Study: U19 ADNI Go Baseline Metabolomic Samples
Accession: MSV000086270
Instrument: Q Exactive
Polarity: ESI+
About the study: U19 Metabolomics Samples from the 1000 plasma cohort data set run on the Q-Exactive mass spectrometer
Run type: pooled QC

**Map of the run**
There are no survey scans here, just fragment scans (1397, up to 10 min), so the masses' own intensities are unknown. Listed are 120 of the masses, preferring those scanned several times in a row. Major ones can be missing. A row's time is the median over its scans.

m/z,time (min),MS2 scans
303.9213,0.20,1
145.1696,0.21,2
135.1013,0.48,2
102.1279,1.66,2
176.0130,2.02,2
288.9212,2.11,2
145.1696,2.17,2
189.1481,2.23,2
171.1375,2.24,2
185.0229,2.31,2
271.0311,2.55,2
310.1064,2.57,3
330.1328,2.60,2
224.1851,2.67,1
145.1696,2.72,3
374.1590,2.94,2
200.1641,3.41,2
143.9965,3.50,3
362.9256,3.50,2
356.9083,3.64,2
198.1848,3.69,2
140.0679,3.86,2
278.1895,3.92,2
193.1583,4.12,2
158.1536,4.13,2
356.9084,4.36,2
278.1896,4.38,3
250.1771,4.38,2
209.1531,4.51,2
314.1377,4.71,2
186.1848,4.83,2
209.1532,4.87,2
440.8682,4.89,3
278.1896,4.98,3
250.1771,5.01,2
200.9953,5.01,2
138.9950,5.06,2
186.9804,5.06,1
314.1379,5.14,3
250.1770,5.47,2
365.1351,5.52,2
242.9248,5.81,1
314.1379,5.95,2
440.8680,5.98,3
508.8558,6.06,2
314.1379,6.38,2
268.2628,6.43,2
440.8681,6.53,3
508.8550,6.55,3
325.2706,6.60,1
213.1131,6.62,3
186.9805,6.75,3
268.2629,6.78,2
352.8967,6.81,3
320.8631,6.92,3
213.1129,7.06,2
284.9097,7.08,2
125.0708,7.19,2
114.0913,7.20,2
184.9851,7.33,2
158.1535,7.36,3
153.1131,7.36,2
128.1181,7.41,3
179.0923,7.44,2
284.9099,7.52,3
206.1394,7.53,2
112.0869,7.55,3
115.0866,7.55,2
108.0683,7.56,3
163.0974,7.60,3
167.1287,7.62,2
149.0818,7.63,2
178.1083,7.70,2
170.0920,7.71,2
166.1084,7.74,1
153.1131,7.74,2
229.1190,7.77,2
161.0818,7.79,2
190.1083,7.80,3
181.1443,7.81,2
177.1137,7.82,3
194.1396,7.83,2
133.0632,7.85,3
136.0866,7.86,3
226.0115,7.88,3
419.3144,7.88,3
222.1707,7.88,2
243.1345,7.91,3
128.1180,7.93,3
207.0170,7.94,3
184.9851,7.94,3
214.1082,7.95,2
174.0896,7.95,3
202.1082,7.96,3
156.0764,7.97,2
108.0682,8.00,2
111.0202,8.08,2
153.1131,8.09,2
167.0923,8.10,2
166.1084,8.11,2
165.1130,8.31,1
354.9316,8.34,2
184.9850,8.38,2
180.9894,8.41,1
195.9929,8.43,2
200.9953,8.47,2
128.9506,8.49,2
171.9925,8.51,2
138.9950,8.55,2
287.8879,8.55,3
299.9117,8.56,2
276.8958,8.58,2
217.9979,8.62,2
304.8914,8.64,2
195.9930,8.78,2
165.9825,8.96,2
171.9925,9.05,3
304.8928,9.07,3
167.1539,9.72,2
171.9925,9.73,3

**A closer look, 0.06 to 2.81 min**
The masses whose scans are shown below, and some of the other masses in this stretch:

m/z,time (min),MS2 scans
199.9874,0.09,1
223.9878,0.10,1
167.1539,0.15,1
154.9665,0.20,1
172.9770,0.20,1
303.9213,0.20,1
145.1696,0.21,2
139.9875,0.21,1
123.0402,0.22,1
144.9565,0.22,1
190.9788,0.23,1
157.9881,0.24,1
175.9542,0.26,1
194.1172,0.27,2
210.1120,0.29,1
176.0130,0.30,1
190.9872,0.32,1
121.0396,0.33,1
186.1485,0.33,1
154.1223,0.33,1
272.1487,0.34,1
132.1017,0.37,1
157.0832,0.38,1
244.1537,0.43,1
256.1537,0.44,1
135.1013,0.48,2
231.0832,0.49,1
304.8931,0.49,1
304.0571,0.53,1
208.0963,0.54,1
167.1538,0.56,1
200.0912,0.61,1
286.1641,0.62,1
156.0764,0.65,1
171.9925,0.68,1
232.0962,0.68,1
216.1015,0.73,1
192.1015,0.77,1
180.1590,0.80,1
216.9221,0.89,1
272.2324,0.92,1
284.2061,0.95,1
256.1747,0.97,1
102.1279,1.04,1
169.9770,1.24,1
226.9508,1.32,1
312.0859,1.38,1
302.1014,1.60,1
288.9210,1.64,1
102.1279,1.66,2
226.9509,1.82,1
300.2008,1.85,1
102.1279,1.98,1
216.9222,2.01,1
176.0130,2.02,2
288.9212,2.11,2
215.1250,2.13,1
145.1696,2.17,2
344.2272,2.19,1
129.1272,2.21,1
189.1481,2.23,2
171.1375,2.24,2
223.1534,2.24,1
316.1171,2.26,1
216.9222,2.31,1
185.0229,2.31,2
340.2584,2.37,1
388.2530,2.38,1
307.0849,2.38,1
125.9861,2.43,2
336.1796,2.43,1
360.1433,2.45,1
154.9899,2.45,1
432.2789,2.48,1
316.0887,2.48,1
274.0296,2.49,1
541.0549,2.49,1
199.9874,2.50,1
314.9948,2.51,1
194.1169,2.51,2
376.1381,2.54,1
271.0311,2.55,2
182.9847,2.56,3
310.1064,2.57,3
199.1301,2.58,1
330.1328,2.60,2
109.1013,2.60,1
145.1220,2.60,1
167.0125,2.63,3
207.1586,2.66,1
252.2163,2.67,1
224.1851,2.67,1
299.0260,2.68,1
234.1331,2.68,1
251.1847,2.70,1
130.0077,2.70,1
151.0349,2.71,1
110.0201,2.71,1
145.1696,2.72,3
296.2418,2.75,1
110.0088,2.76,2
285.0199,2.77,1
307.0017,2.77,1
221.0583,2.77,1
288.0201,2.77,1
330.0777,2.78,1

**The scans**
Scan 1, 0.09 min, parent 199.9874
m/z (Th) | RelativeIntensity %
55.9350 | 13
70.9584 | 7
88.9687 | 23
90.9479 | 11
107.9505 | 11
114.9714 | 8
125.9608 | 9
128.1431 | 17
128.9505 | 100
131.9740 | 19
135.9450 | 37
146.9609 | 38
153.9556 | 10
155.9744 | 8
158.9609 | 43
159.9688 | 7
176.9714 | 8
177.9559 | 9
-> Reads as inorganic or metal-containing ion.

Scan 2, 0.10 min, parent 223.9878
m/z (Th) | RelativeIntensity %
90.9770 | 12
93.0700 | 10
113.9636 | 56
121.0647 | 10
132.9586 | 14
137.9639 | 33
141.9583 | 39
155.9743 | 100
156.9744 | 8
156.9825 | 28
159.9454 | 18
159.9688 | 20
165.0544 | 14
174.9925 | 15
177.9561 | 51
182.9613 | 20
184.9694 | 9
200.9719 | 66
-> Reads as inorganic or metal-containing ion.

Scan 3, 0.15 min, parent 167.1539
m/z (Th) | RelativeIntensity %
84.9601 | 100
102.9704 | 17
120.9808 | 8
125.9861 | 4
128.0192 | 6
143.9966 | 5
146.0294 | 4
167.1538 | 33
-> Best ion formula, uncertain: C10H19N2+. This spectrum alone may not be enough to confirm it. Much of the strong signal is not assigned to this ion.

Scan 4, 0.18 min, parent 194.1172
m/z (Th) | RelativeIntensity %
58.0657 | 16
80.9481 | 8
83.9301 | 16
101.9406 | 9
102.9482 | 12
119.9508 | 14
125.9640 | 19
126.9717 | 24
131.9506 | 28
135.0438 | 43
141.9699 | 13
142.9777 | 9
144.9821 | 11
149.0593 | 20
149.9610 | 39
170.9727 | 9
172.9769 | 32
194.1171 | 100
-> Best ion formula, uncertain: C11H16NO2+. This scan alone may not settle the call. Much of the strong signal is not assigned to this ion.

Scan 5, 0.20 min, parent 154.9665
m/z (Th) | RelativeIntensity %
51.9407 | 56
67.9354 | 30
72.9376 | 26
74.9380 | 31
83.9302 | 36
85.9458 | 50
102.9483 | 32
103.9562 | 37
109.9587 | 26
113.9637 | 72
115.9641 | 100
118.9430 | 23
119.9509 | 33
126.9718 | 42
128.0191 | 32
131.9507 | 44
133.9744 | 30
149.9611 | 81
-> Reads as inorganic or metal-containing ion.

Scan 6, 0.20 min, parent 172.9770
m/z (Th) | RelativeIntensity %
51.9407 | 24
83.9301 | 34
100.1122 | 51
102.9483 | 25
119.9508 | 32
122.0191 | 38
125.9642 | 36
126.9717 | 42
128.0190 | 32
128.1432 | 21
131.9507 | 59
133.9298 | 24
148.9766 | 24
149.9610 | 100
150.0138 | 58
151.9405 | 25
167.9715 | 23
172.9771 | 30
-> Reads as inorganic or metal-containing ion.

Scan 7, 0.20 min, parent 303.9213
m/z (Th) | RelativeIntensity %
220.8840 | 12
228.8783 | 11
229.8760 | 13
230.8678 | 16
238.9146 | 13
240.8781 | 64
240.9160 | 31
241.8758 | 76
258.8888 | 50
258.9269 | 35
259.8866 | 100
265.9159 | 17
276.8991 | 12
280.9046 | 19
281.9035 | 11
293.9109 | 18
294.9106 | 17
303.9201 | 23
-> Reads as inorganic or metal-containing ion.

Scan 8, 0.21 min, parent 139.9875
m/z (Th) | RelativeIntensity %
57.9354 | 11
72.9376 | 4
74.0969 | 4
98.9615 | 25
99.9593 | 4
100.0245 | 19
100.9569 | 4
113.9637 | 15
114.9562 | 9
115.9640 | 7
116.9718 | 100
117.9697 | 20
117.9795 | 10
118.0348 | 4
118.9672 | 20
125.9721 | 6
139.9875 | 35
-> Reads as inorganic or metal-containing ion.

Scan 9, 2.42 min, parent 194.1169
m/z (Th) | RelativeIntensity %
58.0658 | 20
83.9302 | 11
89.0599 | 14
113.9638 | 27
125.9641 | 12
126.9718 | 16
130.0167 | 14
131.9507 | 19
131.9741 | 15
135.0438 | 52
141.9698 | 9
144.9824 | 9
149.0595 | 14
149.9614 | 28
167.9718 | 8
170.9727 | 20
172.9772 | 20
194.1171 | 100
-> Composition C11H16NO2+; not identified further. This scan alone may not settle the call.

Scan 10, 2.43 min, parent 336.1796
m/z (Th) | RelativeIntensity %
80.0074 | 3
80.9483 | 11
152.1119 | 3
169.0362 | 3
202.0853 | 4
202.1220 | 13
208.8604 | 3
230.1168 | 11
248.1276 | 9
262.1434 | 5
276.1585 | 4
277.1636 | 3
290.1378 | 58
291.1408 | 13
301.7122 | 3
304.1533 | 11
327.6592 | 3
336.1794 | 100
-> Likely formula C18H25NO5 ([M+H]+, ion C18H26NO5+).
Peak assignments:
- 336.1794 C18H26NO5+ precursor
- 290.1378 C16H20NO4+ (C2H6O lost)
- 262.1434 C15H20NO3+ (C3H6O2 lost)
- 248.1276 C14H18NO3+ (C4H8O2 lost)
- 230.1168 C14H16NO2+
- 202.1220 C13H16NO+
- 202.0853 C12H12NO2+

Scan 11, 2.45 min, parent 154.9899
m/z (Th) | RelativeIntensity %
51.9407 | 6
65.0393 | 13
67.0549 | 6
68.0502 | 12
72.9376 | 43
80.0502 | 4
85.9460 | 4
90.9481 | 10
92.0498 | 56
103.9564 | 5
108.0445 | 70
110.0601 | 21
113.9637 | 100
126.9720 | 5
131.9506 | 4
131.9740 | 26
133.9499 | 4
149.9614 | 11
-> Likely iron adduct ion: FeC4H7N2O+. This scan alone may not settle the call.

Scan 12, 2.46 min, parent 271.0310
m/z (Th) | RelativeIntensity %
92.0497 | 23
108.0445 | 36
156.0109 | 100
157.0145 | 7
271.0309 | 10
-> Neutral formula C9H10N4O2S2 ([M+H]+); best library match sulfamethizole, SMILES Cc1nnc(NS(=O)(=O)c2ccc(N)cc2)s1.
Peak assignments:
- 271.0309 C9H11N4O2S2+ precursor
- 156.0109 C6H6NO2S+ (*S(=O)(=O)c1ccc(N)cc1)
- 108.0445 C6H6NO+
- 92.0497 C6H6N+ (*c1ccc(N)cc1)

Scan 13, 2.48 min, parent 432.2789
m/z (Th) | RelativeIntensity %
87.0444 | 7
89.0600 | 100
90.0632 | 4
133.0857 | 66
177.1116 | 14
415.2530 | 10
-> [M+NH4]+ of C18H38O10, probably Nonaethylene glycol, OCCOCCOCCOCCOCCOCCOCCOCCOCCO.
Ranked candidates for C18H38O10 [M+NH4]+:
- 0.88 Nonaethylene glycol, OCCOCCOCCOCCOCCOCCOCCOCCOCCO
- 0.12 not listed
Peak assignments:
- 415.2530 C18H39O10+ (NH3 lost)
- 177.1116 C8H17O4+ (*CCOCCOCCOCCO)
- 133.0857 C6H13O3+ (*CCOCCOCCO)
- 89.0600 C4H9O2+ (*CCOCCO)
- 87.0444 C4H7O2+

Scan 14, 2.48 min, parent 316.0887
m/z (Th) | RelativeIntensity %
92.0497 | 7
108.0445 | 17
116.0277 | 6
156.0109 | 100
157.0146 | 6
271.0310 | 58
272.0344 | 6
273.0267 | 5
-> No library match. No formula scored well. Mass differences fit C2H7N to 271.0310. Small ions: 108.0445 C6H6NO+, 92.0497 C6H6N+.

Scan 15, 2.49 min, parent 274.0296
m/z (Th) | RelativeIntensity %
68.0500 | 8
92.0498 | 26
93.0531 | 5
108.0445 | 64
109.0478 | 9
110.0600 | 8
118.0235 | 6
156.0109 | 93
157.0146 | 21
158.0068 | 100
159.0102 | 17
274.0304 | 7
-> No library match. No formula scored well. Small ions: 108.0445 C6H6NO+, 92.0498 C6H6N+, 68.0500 C4H6N+.

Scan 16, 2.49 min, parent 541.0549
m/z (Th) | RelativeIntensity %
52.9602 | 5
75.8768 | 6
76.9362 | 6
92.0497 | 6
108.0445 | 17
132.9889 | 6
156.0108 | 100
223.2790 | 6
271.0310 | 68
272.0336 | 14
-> Appears at about the same time as scan 12, and together they fit one molecule, C9H10N4O2S2, as [M+H]+ there and [2M+H]+ here. Without that clue: Possibly a dimer of the ion at 271.0310. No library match. No formula scored well. Small ions: 108.0445 C6H6NO+, 92.0497 C6H6N+.

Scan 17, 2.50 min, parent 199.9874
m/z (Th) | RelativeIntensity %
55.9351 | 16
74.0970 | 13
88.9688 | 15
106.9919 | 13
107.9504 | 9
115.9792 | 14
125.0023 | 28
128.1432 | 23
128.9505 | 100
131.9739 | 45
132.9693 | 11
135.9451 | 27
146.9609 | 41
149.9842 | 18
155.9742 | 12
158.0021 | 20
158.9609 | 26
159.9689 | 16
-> Reads as inorganic or metal-containing ion.

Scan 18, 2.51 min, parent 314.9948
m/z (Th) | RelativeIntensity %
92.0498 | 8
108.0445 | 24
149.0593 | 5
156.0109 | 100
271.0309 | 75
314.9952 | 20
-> Comes out with scan 12, and together they fit one molecule, C9H10N4O2S2, as [M+H]+ there and [M+2Na-H]+ here. Going by this scan only: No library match. No formula scored well. Small ions: 108.0445 C6H6NO+, 92.0498 C6H6N+.

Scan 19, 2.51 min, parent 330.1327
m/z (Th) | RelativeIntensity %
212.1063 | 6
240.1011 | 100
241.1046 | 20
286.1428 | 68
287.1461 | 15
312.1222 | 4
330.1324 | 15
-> Likely formula C18H19NO5 ([M+H]+, ion C18H20NO5+).

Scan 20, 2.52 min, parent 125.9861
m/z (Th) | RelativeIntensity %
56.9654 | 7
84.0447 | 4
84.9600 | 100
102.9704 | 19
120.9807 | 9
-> Likely calcium adduct ion: CaC3H4NO2+.

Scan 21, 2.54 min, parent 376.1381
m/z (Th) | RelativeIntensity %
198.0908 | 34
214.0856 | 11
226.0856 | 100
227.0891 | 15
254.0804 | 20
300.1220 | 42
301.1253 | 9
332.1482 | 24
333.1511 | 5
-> Likely formula C19H21NO7 ([M+H]+, ion C19H22NO7+).
Peak assignments:
- 332.1482 C18H22NO5+ (CO2 lost)
- 254.0804 C15H12NO3+
- 226.0856 C14H12NO2+
- 214.0856 C13H12NO2+
- 198.0908 C13H12NO+

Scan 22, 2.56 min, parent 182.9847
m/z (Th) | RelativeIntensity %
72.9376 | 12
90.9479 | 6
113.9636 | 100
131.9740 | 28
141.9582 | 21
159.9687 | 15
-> Reads as inorganic or metal-containing ion.

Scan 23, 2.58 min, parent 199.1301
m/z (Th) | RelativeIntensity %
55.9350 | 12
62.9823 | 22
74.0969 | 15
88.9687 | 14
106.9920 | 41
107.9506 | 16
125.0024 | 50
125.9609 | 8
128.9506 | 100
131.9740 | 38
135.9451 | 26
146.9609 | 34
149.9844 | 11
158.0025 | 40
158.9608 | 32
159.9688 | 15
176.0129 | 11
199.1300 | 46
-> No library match. No formula scored well.

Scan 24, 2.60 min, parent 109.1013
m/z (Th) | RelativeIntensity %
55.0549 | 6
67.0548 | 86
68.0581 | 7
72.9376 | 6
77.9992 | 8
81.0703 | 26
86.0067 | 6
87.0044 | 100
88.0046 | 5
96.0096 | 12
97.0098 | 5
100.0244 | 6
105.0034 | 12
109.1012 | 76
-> Composition C8H13+; not identified further. This scan alone may not settle the call.

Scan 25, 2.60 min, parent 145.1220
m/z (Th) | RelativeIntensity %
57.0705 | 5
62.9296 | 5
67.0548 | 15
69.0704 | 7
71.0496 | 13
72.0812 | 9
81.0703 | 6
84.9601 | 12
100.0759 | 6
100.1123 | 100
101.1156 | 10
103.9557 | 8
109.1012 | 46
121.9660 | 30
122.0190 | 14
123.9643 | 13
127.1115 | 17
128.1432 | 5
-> Likely formula C8H16O2 ([M+H]+, ion C8H17O2+). Much of the strong signal is not assigned to this ion.

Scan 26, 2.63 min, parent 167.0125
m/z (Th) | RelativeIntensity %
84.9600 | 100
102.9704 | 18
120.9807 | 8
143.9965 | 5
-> Reads as inorganic or metal-containing ion.

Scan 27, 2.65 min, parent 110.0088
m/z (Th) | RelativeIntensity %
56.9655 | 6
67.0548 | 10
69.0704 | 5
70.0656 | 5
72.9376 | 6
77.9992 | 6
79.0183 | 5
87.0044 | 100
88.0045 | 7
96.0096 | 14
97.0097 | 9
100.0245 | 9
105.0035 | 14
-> Likely magnesium adduct ion: MgC3H4NO2+.

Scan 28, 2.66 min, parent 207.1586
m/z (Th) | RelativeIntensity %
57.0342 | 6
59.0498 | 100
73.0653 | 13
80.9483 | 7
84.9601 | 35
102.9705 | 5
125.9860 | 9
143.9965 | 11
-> Likely formula C10H22O4 ([M+H]+, ion C10H23O4+). Likely class: Organooxygen compounds.
Peak assignments:
- 73.0653 C4H9O+
- 59.0498 C3H7O+
- 57.0342 C3H5O+

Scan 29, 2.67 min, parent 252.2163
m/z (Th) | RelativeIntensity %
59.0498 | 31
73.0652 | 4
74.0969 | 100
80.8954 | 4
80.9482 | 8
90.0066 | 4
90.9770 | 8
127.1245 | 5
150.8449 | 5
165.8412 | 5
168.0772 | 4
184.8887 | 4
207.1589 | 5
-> Best ion formula, uncertain: C12H30NO4+. This spectrum alone may not be enough to confirm it.
Peak assignments:
- 207.1589 C10H23O4+ (C2H7N lost)
- 73.0652 C4H9O+
- 59.0498 C3H7O+

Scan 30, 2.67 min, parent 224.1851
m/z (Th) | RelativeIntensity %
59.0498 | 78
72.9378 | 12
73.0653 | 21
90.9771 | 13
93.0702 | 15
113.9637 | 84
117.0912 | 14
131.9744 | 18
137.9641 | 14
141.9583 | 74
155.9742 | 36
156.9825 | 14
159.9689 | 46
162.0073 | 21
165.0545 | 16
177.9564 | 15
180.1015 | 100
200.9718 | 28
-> Appears at about the same time as scan 28, and together they fit one molecule, C10H22O4, as [M+H]+ there and [M+NH4]+ here. So this ion is probably C10H26NO4+.

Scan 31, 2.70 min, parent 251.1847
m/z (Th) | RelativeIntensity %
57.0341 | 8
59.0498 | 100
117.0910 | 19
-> [M+H]+ of C12H26O5; best candidate, uncertain: Tetrapropylene glycol, CC(O)COC(C)COC(C)COC(C)CO. Likely class: Organooxygen compounds.
Ranked candidates for C12H26O5 [M+H]+:
- 0.53 Tetrapropylene glycol, CC(O)COC(C)COC(C)COC(C)CO
- 0.07 CC(O)COCC(C)OC(C)COCC(C)O
- 0.06 1-[2-[2-(2-hydroxypropoxy)propoxy]propoxy]propan-2-ol, CC(O)COCC(C)OCC(C)OCC(C)O
- 0.04 3-[3-[3-(3-hydroxypropoxy)propoxy]propoxy]propan-1-ol, OCCCOCCCOCCCOCCCO
- 0.30 not listed
Peak assignments:
- 117.0910 C6H13O2+
- 59.0498 C3H7O+
- 57.0341 C3H5O+

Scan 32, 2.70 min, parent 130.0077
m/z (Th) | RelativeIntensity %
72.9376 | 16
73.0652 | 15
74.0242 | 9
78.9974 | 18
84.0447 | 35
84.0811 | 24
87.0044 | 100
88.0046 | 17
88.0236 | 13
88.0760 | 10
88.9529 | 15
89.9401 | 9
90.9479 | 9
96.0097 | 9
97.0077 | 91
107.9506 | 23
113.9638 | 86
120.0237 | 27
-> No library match. No formula scored well.

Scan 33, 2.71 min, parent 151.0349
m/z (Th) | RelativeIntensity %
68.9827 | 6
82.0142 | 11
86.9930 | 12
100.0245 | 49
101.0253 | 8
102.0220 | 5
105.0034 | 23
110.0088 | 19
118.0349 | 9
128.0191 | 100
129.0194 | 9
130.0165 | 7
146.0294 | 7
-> Likely magnesium adduct ion: MgC5H7N2O2+.

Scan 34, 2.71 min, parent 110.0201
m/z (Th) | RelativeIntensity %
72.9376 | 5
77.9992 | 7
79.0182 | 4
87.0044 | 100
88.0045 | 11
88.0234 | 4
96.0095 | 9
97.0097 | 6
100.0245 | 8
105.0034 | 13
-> Reads as inorganic or metal-containing ion.

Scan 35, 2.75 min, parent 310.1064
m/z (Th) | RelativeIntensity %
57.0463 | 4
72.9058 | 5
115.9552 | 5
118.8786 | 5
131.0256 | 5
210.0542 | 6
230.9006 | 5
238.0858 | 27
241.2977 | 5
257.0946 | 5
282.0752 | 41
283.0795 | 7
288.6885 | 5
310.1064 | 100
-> Likely formula C18H15NO4 ([M+H]+, ion C18H16NO4+). This scan alone may not settle the call.
Ranked candidates for C18H15NO4 [M+H]+:
- 0.25 ethyl 4-(1,3-dioxo-4H-isoquinolin-2-yl)benzoate, CCOC(=O)c1ccc(N2C(=O)Cc3ccccc3C2=O)cc1
- 0.75 not listed
Peak assignments:
- 310.1064 C18H16NO4+ precursor
- 282.0752 C16H12NO4+ (C2H4 lost)
- 238.0858 C15H12NO2+ (C3H4O2 lost)
- 210.0542 C13H8NO2+

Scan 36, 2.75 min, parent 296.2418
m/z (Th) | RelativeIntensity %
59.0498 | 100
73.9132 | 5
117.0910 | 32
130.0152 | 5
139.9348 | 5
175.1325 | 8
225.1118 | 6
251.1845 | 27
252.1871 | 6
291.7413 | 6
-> Best ion formula, uncertain: C14H34NO5+.
Ranked candidates for C14H30O5 [M+NH4]+:
- 0.27 CCOCC(C)OCC(C)OCC(C)OCC(C)O
- 0.08 2-[2-[2-(2-ethoxypropoxy)propoxy]propoxy]propan-1-ol, CCOC(C)COC(C)COC(C)COC(C)CO
- 0.03 CCOCCCOCCCOCCCOCCCO (in silico)
- 0.62 not listed
Peak assignments:
- 251.1845 C12H27O5+ (C2H7N lost)
- 117.0910 C6H13O2+
- 59.0498 C3H7O+

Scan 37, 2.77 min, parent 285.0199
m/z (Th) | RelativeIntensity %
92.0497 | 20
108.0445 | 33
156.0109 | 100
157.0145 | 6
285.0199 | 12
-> C10H9ClN4O2S, seen as [M+H]+. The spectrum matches Sulfachloropyridazine, c1cc(N)ccc1S(=O)(=O)Nc1ccc(Cl)nn1 (MSI level 2). Ambiguous: Sulfaclozine (Nc1ccc(S(=O)(=O)Nc2cncc(Cl)n2)cc1) fits too. Belongs to Benzenoids > Benzene and substituted derivatives.
Peak assignments:
- 285.0199 C10H10ClN4O2S+ precursor
- 156.0109 C6H6NO2S+
- 108.0445 C6H6NO+
- 92.0497 C6H6N+

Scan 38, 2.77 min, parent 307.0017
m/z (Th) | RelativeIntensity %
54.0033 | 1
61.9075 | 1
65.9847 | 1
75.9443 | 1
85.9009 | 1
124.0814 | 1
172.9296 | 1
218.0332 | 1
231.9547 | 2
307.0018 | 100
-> Comes out with scan 37, and the two masses fit one molecule, C10H9ClN4O2S, as [M+H]+ there and [M+Na]+ here. So this ion is probably C10H9ClN4NaO2S+.

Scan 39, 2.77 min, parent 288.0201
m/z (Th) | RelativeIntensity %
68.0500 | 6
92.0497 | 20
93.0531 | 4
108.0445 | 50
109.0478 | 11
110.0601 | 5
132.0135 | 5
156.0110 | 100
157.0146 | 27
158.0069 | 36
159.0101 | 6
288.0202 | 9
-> [M+H]+ of C10H10ClN3O3S; best candidate, uncertain: Cc1onc(NS(=O)(=O)c2ccc(N)cc2)c1Cl.
Ranked candidates for C10H10ClN3O3S [M+H]+:
- 0.67 Cc1onc(NS(=O)(=O)c2ccc(N)cc2)c1Cl
- 0.33 not listed
Peak assignments:
- 288.0202 C10H11ClN3O3S+ precursor
- 156.0110 C6H6NO2S+
- 110.0601 C6H8NO+
- 108.0445 C6H6NO+
- 92.0497 C6H6N+
- 68.0500 C4H6N+

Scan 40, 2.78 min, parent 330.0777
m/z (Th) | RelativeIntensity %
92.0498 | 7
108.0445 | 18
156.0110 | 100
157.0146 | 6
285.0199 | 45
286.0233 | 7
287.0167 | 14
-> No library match. No formula scored well. Mass differences fit C2H7N to 285.0199. Small ions: 108.0445 C6H6NO+, 92.0498 C6H6N+.

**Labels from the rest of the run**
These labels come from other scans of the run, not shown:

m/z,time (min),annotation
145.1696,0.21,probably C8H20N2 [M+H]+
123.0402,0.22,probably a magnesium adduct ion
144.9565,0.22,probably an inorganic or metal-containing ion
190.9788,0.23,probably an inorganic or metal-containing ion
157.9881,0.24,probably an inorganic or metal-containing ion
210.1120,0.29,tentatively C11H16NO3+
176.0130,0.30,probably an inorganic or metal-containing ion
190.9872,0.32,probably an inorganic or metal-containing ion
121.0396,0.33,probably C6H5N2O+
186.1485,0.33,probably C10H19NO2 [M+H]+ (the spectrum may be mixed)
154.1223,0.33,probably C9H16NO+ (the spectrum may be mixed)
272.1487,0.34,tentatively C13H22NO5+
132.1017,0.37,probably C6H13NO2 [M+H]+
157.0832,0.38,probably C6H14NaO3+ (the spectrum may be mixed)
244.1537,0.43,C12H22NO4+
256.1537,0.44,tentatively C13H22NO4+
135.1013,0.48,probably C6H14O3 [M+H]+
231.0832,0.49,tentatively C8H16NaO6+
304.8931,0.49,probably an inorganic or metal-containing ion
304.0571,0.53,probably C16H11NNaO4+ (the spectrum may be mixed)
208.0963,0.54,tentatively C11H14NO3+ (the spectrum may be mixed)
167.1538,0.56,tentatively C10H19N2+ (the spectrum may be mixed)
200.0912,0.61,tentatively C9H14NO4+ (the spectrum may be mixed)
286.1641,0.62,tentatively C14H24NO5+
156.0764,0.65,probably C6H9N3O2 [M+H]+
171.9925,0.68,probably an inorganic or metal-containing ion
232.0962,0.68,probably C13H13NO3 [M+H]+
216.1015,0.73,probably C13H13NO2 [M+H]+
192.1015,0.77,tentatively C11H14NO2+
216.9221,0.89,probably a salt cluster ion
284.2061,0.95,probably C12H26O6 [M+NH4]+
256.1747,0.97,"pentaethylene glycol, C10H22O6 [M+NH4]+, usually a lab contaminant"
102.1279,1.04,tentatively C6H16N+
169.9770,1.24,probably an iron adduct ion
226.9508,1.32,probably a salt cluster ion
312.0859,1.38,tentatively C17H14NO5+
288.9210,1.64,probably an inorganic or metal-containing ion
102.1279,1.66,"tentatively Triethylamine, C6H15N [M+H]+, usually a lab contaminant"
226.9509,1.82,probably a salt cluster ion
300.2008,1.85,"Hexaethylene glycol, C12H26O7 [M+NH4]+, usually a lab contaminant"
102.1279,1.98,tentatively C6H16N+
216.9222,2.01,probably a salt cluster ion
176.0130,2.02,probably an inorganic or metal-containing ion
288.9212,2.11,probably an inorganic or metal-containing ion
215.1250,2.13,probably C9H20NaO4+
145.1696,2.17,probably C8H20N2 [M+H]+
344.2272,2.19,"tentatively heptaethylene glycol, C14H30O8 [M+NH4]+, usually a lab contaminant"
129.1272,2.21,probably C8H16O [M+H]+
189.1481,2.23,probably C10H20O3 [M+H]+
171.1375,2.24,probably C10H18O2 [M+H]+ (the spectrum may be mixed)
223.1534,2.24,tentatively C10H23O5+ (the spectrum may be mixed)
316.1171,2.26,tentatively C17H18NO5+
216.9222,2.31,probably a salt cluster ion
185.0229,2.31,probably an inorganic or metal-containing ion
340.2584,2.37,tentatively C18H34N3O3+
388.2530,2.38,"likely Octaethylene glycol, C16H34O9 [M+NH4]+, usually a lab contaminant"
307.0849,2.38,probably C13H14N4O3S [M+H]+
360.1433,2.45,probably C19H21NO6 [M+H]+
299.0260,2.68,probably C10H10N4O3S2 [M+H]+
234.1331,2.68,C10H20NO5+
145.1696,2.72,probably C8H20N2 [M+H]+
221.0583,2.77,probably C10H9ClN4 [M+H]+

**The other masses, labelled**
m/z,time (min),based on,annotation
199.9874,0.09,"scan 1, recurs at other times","probably an inorganic or metal-containing ion (perhaps background, or a peak's tail)"
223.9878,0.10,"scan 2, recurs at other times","probably an inorganic or metal-containing ion (perhaps background, or a peak's tail)"
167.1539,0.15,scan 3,tentatively C10H19N2+ (the spectrum may be mixed)
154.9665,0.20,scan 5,probably an inorganic or metal-containing ion
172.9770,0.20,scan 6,probably an inorganic or metal-containing ion
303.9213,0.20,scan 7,probably an inorganic or metal-containing ion
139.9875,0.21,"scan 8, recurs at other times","probably an inorganic or metal-containing ion (perhaps background, or a peak's tail)"
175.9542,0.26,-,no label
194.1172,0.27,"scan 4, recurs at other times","tentatively C11H16NO2+ (the spectrum may be mixed) (perhaps background, or a peak's tail)"
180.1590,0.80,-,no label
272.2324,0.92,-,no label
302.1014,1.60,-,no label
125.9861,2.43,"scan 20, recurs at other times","probably a calcium adduct ion (perhaps background, or a peak's tail)"
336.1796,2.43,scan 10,probably C18H25NO5 [M+H]+
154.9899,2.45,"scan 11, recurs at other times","probably an iron adduct ion (perhaps background, or a peak's tail)"
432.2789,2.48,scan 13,"likely Nonaethylene glycol, C18H38O10 [M+NH4]+, usually a lab contaminant"
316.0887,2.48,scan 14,no label
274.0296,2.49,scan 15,no label
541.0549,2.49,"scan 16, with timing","probably [2M+H]+ of the molecule that gives 271.0311 (putatively sulfamethizole), often an added standard"
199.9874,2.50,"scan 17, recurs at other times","probably an inorganic or metal-containing ion (perhaps background, or a peak's tail)"
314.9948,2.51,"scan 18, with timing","probably [M+2Na-H]+ of the molecule that gives 271.0311 (putatively sulfamethizole), often an added standard"
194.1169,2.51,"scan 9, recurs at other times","probably C11H16NO2+ (perhaps background, or a peak's tail)"
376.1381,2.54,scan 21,probably C19H21NO7 [M+H]+
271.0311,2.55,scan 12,"putatively sulfamethizole, C9H10N4O2S2 [M+H]+, often an added standard"
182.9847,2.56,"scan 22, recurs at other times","probably an inorganic or metal-containing ion (perhaps background, or a peak's tail)"
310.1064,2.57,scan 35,probably C18H15NO4 [M+H]+
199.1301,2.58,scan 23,no label
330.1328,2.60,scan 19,probably C18H19NO5 [M+H]+
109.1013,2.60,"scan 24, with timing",probably [M+H-2H2O]+ of the molecule that gives 145.1220 (C8H16O2)
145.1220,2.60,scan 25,probably C8H16O2 [M+H]+ (the spectrum may be mixed)
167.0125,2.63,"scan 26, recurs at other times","probably an inorganic or metal-containing ion (perhaps background, or a peak's tail)"
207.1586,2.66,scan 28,probably C10H22O4 [M+H]+
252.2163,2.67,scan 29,tentatively C12H30NO4+
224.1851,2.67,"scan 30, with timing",probably [M+NH4]+ of the molecule that gives 207.1586 (C10H22O4)
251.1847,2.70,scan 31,"tentatively Tetrapropylene glycol, C12H26O5 [M+H]+, usually a lab contaminant"
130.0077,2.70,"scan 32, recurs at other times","no label (perhaps background, or a peak's tail)"
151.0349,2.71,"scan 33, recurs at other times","probably a magnesium adduct ion (perhaps background, or a peak's tail)"
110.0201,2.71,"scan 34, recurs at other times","probably an inorganic or metal-containing ion (perhaps background, or a peak's tail)"
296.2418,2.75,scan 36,tentatively C14H34NO5+
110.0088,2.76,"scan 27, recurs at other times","probably a magnesium adduct ion (perhaps background, or a peak's tail)"
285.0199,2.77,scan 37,"putatively Sulfachloropyridazine or an isomer, C10H9ClN4O2S [M+H]+, often an added standard"
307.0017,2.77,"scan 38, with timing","probably [M+Na]+ of the molecule that gives 285.0199 (putatively Sulfachloropyridazine or an isomer), often an added standard"
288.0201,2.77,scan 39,"tentatively Cc1onc(NS(=O)(=O)c2ccc(N)cc2)c1Cl, C10H10ClN3O3S [M+H]+, often an added standard"
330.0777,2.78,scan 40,no label

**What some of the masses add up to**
- At 2.55 min, 3 masses probably come from one molecule, putatively sulfamethizole (C9H10N4O2S2), often an added standard: 271.0311 [M+H]+, 314.9948 [M+2Na-H]+ and 541.0549 [2M+H]+.
- At 2.60 min, 2 masses probably come from one molecule, C8H16O2: 145.1220 [M+H]+ and 109.1013 [M+H-2H2O]+.
- At 2.66 min, 2 masses probably come from one molecule, C10H22O4: 207.1586 [M+H]+ and 224.1851 [M+NH4]+.
- At 2.77 min, 2 masses probably come from one molecule, putatively Sulfachloropyridazine or an isomer (C10H9ClN4O2S), often an added standard: 285.0199 [M+H]+ and 307.0017 [M+Na]+.